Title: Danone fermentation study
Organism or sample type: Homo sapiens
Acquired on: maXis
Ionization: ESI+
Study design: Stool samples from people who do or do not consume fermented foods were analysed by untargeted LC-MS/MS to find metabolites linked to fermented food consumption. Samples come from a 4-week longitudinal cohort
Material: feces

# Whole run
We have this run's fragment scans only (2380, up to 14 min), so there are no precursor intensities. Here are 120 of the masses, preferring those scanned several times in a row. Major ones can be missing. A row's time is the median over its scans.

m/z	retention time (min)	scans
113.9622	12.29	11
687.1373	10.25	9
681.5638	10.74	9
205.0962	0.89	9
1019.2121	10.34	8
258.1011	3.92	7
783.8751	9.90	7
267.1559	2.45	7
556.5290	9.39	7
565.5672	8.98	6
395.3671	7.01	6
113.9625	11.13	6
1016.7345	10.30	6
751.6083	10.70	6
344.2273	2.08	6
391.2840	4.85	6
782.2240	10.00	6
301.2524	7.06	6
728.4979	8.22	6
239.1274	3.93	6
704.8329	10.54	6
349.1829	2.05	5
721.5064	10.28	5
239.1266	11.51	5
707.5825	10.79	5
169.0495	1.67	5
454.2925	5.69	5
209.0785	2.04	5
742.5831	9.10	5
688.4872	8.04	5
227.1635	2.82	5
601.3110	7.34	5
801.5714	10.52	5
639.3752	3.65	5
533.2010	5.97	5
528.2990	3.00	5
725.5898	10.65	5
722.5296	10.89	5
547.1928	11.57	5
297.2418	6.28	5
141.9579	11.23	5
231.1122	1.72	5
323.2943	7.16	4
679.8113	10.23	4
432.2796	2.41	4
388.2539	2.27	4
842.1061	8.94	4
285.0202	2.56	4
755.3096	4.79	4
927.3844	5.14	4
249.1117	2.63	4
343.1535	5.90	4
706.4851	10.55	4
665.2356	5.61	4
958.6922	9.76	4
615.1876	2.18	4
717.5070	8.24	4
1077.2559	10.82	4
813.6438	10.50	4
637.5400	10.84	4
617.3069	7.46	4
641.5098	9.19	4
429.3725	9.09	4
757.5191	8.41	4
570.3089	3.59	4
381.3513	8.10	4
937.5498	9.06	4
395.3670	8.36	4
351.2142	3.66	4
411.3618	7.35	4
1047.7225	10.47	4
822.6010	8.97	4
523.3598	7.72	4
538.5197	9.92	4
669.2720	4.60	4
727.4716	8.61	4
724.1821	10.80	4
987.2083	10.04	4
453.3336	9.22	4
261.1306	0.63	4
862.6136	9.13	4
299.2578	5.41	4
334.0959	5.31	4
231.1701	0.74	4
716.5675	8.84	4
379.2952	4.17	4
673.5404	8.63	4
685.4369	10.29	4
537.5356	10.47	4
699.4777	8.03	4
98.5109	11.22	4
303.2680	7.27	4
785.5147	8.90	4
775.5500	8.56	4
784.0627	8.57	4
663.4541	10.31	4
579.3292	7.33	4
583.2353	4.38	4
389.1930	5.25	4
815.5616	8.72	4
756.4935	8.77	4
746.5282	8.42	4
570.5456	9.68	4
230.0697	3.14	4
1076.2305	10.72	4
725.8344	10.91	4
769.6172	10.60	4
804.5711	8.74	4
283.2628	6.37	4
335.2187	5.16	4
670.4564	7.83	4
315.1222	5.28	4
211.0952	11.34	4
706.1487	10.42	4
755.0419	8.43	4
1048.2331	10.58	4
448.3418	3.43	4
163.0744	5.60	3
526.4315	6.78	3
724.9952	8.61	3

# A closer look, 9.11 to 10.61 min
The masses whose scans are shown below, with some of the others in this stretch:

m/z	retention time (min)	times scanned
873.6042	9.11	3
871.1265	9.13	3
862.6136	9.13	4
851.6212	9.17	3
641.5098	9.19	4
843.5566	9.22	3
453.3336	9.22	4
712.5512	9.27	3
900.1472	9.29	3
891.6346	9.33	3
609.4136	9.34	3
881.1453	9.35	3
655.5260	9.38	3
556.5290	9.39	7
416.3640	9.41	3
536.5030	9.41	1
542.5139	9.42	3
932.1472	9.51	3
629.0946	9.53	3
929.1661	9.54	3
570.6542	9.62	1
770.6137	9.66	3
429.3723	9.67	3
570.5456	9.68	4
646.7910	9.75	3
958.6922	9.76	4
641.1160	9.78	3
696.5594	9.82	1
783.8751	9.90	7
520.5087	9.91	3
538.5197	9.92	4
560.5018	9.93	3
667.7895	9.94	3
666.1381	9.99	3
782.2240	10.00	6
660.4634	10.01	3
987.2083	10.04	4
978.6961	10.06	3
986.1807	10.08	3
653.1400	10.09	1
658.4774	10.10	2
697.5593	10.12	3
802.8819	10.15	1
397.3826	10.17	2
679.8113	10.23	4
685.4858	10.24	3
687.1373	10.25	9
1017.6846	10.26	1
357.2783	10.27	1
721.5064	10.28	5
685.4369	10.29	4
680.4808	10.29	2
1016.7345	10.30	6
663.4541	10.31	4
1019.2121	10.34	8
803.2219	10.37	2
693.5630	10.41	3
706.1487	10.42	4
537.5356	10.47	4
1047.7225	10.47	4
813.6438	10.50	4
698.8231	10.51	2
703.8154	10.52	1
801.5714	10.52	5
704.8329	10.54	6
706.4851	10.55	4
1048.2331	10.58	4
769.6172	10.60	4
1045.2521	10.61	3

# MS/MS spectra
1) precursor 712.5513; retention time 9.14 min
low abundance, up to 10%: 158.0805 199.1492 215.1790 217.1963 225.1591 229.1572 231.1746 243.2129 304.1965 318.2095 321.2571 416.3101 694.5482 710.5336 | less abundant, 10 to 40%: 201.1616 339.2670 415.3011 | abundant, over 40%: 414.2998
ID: Ion formula C44H74NO6+; adduct and structure open.

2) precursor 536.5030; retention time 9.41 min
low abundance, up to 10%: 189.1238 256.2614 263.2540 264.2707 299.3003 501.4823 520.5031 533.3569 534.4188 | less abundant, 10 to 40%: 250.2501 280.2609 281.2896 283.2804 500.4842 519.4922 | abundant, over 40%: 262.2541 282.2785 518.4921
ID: Ion formula C34H66NO3+; adduct and structure open. Class: Sphingolipids. A better scan would help confirm this.

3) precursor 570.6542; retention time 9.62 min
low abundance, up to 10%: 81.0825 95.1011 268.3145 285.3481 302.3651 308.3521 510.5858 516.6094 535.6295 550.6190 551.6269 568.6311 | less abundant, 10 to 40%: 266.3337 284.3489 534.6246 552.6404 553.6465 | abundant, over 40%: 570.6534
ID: Mass differences fit H2O to 552.6404. No confident formula. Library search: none.

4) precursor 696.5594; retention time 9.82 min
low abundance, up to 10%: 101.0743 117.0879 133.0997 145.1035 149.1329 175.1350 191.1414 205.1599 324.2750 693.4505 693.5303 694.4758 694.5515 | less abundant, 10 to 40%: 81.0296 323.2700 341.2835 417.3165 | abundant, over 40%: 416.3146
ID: Tentative composition C44H74NO5+. A better scan would help confirm this.
Chance of each structure for C44H73NO5 [M+H]+:
- CCCCCC=CCC=CCCCCCCCC(=O)OC1CCC2(C)C(CCC3C2CCC2(C)C(C(C)CCC(=O)NCC(=O)O)CCC32)C1: 0.17
- something else: 0.83

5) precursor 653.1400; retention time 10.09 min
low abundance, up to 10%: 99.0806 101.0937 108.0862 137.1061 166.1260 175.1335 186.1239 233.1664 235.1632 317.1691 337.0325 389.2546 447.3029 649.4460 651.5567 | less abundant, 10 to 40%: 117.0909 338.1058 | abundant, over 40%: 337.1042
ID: Small ions: 137.1061 C8H13N2+, 117.0909 C6H13O2+. No confident formula. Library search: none.

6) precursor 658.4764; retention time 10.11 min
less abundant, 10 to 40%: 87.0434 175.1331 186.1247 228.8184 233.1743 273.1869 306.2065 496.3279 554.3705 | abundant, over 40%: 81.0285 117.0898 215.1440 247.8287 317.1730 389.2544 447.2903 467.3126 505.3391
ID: Small ions: 87.0434 C4H7O2+. No confident formula. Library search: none.

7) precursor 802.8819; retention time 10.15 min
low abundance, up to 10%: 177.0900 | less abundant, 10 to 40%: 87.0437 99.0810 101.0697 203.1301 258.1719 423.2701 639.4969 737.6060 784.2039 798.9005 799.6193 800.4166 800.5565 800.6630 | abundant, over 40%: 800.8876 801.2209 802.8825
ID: Small ions: 101.0697 C4H9N2O+, 87.0437 C4H7O2+. No confident formula. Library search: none.

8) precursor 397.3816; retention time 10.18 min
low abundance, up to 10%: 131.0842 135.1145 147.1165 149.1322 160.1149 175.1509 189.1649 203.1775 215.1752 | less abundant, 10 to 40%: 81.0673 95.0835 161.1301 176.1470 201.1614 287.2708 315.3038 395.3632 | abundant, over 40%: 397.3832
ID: Small ions: 149.1322 C11H17+, 147.1165 C11H15+, 131.0842 C10H11+. No confident formula. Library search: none.

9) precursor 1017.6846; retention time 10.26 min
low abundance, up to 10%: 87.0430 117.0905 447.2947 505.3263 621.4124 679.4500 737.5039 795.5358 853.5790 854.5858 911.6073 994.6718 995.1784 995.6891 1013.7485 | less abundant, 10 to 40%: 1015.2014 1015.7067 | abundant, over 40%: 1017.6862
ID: Small ions: 117.0905 C6H13O2+, 87.0430 C4H7O2+. No confident formula. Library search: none.

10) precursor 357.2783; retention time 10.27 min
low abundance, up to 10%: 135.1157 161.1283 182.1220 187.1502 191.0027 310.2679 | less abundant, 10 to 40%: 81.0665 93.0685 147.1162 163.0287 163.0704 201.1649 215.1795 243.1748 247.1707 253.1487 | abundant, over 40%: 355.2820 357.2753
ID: Ion formula C24H37O2+; adduct and structure open. A better scan would help confirm this.

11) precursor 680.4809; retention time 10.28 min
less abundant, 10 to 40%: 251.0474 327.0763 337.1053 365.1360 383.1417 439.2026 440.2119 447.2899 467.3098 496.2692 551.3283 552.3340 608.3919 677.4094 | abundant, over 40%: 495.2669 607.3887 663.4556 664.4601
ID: Tentative composition C42H67NO4P+. A better scan would help confirm this.

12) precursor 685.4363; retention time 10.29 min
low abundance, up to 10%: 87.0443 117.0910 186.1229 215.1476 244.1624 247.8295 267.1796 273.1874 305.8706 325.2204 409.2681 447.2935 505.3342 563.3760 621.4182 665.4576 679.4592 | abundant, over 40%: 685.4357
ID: Mass differences fit CH2O2 + H2O to 621.4182. Tentative composition C42H63NaO4P+. This ion alone may not settle the call.

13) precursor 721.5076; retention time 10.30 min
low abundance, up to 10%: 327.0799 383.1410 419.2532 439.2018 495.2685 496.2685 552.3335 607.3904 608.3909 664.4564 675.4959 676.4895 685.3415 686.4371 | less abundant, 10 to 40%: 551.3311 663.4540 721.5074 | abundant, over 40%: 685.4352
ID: Tentative composition C44H70N2O4P+. This ion alone may not settle the call. Some main peaks are unassigned, so the spectrum may be mixed.

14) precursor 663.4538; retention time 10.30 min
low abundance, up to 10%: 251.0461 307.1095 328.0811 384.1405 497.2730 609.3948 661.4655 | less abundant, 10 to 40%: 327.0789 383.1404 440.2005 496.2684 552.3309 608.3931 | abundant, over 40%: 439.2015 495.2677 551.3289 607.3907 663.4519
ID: Ion formula C42H64O4P+; adduct and structure open.

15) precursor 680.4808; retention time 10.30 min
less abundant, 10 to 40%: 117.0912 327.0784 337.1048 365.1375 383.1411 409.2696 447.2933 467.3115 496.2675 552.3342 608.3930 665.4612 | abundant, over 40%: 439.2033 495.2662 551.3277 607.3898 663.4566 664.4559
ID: Tentative composition C42H67NO4P+.

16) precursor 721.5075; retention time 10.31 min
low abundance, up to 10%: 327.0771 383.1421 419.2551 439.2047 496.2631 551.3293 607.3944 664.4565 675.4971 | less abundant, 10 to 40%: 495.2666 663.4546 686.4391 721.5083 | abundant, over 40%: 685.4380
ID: Tentative composition C44H70N2O4P+. This ion alone may not settle the call. Some main peaks are unassigned, so the spectrum may be mixed.

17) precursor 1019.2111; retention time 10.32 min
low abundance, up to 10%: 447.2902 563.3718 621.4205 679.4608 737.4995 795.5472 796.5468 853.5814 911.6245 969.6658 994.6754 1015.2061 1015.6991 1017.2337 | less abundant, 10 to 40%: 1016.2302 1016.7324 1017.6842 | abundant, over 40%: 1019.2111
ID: No confident formula. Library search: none.

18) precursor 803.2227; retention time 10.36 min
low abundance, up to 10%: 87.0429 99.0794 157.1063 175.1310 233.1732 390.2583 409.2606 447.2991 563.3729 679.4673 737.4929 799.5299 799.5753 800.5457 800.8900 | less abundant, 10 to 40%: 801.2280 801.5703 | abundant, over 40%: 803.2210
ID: Small ions: 87.0429 C4H7O2+. No confident formula. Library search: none.

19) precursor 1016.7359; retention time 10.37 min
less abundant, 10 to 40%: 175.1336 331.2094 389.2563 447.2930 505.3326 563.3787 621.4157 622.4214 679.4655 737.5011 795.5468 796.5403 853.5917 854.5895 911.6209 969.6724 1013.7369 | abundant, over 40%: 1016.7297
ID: No confident formula. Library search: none.

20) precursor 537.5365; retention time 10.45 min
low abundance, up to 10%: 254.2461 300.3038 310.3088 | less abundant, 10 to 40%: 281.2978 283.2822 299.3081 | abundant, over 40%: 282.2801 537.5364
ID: Ion formula C34H69N2O2+; adduct and structure open. A better scan would help confirm this.

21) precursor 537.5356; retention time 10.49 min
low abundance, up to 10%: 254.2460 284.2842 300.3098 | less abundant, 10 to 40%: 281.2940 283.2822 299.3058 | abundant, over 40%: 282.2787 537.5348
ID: [M+H]+ of C34H68N2O2; a weak lead is N-[2-(hexadecanoylamino)ethyl]hexadecanamide, CCCCCCCCCCCCCCCC(=O)NCCNC(=O)CCCCCCCCCCCCCCC or something close to it. Class: Fatty Acyls.

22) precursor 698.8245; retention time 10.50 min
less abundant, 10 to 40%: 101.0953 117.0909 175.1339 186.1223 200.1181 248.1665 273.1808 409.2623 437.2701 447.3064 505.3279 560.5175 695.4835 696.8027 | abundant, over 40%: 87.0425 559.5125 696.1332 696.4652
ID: Small ions: 117.0909 C6H13O2+, 101.0953 C6H13O+. No confident formula. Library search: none.

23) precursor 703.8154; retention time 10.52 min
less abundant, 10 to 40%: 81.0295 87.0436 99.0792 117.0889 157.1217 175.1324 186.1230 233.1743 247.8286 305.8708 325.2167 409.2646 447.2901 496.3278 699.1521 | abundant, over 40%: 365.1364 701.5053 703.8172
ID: Small ions: 157.1217 C9H17O2+, 87.0436 C4H7O2+. No confident formula. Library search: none.

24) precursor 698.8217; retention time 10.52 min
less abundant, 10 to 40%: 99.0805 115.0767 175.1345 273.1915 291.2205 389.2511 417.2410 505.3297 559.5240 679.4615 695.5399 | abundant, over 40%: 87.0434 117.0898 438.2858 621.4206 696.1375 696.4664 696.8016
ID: Small ions: 99.0805 C6H11O+, 87.0434 C4H7O2+. No confident formula. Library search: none.

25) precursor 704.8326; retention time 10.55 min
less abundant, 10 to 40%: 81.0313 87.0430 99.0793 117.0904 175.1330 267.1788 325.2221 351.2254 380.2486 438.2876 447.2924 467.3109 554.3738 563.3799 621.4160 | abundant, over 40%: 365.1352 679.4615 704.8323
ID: Small ions: 117.0904 C6H13O2+, 87.0430 C4H7O2+. No confident formula. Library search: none.

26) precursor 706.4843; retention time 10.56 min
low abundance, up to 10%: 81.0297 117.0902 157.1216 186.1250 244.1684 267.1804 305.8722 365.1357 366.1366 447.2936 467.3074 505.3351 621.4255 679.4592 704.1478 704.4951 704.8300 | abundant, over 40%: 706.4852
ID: Small ions: 157.1216 C9H17O2+, 117.0902 C6H13O2+. No confident formula. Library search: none.

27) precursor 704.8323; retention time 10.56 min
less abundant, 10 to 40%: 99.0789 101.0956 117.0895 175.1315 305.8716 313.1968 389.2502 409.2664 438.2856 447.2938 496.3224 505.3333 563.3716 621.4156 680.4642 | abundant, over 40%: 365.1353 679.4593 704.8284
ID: Small ions: 101.0956 C6H13O+. No confident formula. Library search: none.

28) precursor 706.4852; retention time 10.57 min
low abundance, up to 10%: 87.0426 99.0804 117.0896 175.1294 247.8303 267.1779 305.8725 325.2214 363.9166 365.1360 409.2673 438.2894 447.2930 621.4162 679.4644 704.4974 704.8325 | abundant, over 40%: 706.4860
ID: Small ions: 99.0804 C6H11O+. No confident formula. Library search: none.

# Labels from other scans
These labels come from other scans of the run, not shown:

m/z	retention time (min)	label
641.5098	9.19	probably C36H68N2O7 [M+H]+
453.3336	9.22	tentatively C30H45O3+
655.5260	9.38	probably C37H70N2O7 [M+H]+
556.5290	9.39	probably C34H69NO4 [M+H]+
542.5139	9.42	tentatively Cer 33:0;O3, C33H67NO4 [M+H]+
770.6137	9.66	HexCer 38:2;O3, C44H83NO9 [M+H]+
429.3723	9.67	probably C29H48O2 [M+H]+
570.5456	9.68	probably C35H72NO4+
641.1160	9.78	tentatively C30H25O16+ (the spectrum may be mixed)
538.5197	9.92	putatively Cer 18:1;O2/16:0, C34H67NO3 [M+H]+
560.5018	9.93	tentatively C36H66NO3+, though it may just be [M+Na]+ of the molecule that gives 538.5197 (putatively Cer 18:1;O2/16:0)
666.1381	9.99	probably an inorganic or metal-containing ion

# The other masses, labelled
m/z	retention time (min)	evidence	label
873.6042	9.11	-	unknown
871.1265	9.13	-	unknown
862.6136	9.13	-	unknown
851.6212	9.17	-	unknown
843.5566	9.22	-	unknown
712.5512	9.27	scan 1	probably C44H74NO6+
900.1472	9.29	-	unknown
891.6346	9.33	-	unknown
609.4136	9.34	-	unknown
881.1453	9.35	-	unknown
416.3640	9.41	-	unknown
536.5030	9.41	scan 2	probably C34H66NO3+
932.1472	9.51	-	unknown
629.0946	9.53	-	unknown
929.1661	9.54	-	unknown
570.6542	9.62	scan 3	unknown
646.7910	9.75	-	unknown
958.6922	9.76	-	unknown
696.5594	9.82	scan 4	tentatively C44H74NO5+
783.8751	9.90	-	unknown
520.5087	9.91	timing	probably [M+H-H2O]+ of the molecule that gives 538.5197 (putatively Cer 18:1;O2/16:0)
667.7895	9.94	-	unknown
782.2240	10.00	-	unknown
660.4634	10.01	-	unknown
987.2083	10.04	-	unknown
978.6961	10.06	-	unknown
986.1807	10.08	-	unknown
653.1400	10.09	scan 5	unknown
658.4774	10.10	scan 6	unknown
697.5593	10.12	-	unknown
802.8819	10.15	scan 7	unknown
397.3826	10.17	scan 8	unknown
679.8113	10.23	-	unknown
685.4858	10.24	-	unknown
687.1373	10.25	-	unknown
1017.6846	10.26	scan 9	unknown
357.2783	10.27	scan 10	probably C24H37O2+
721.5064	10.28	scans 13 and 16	tentatively C44H70N2O4P+ (the spectrum may be mixed)
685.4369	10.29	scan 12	tentatively C42H63NaO4P+
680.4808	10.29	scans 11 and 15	tentatively C42H67NO4P+
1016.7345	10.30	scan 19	unknown
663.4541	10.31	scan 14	probably C42H64O4P+
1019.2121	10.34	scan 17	unknown
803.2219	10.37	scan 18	unknown
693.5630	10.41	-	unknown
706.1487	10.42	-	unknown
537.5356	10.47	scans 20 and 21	tentatively N-[2-(hexadecanoylamino)ethyl]hexadecanamide or an isomer, C34H68N2O2 [M+H]+, usually a lab contaminant
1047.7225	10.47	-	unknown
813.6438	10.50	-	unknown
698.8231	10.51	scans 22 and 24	unknown
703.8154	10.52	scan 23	unknown
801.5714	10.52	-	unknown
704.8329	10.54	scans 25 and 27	unknown
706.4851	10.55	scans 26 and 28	unknown
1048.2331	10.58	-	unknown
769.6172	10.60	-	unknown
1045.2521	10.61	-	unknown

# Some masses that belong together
- At 9.92 min, 2 masses probably come from one molecule, putatively Cer 18:1;O2/16:0 (C34H67NO3): 538.5197 [M+H]+ and 520.5087 [M+H-H2O]+.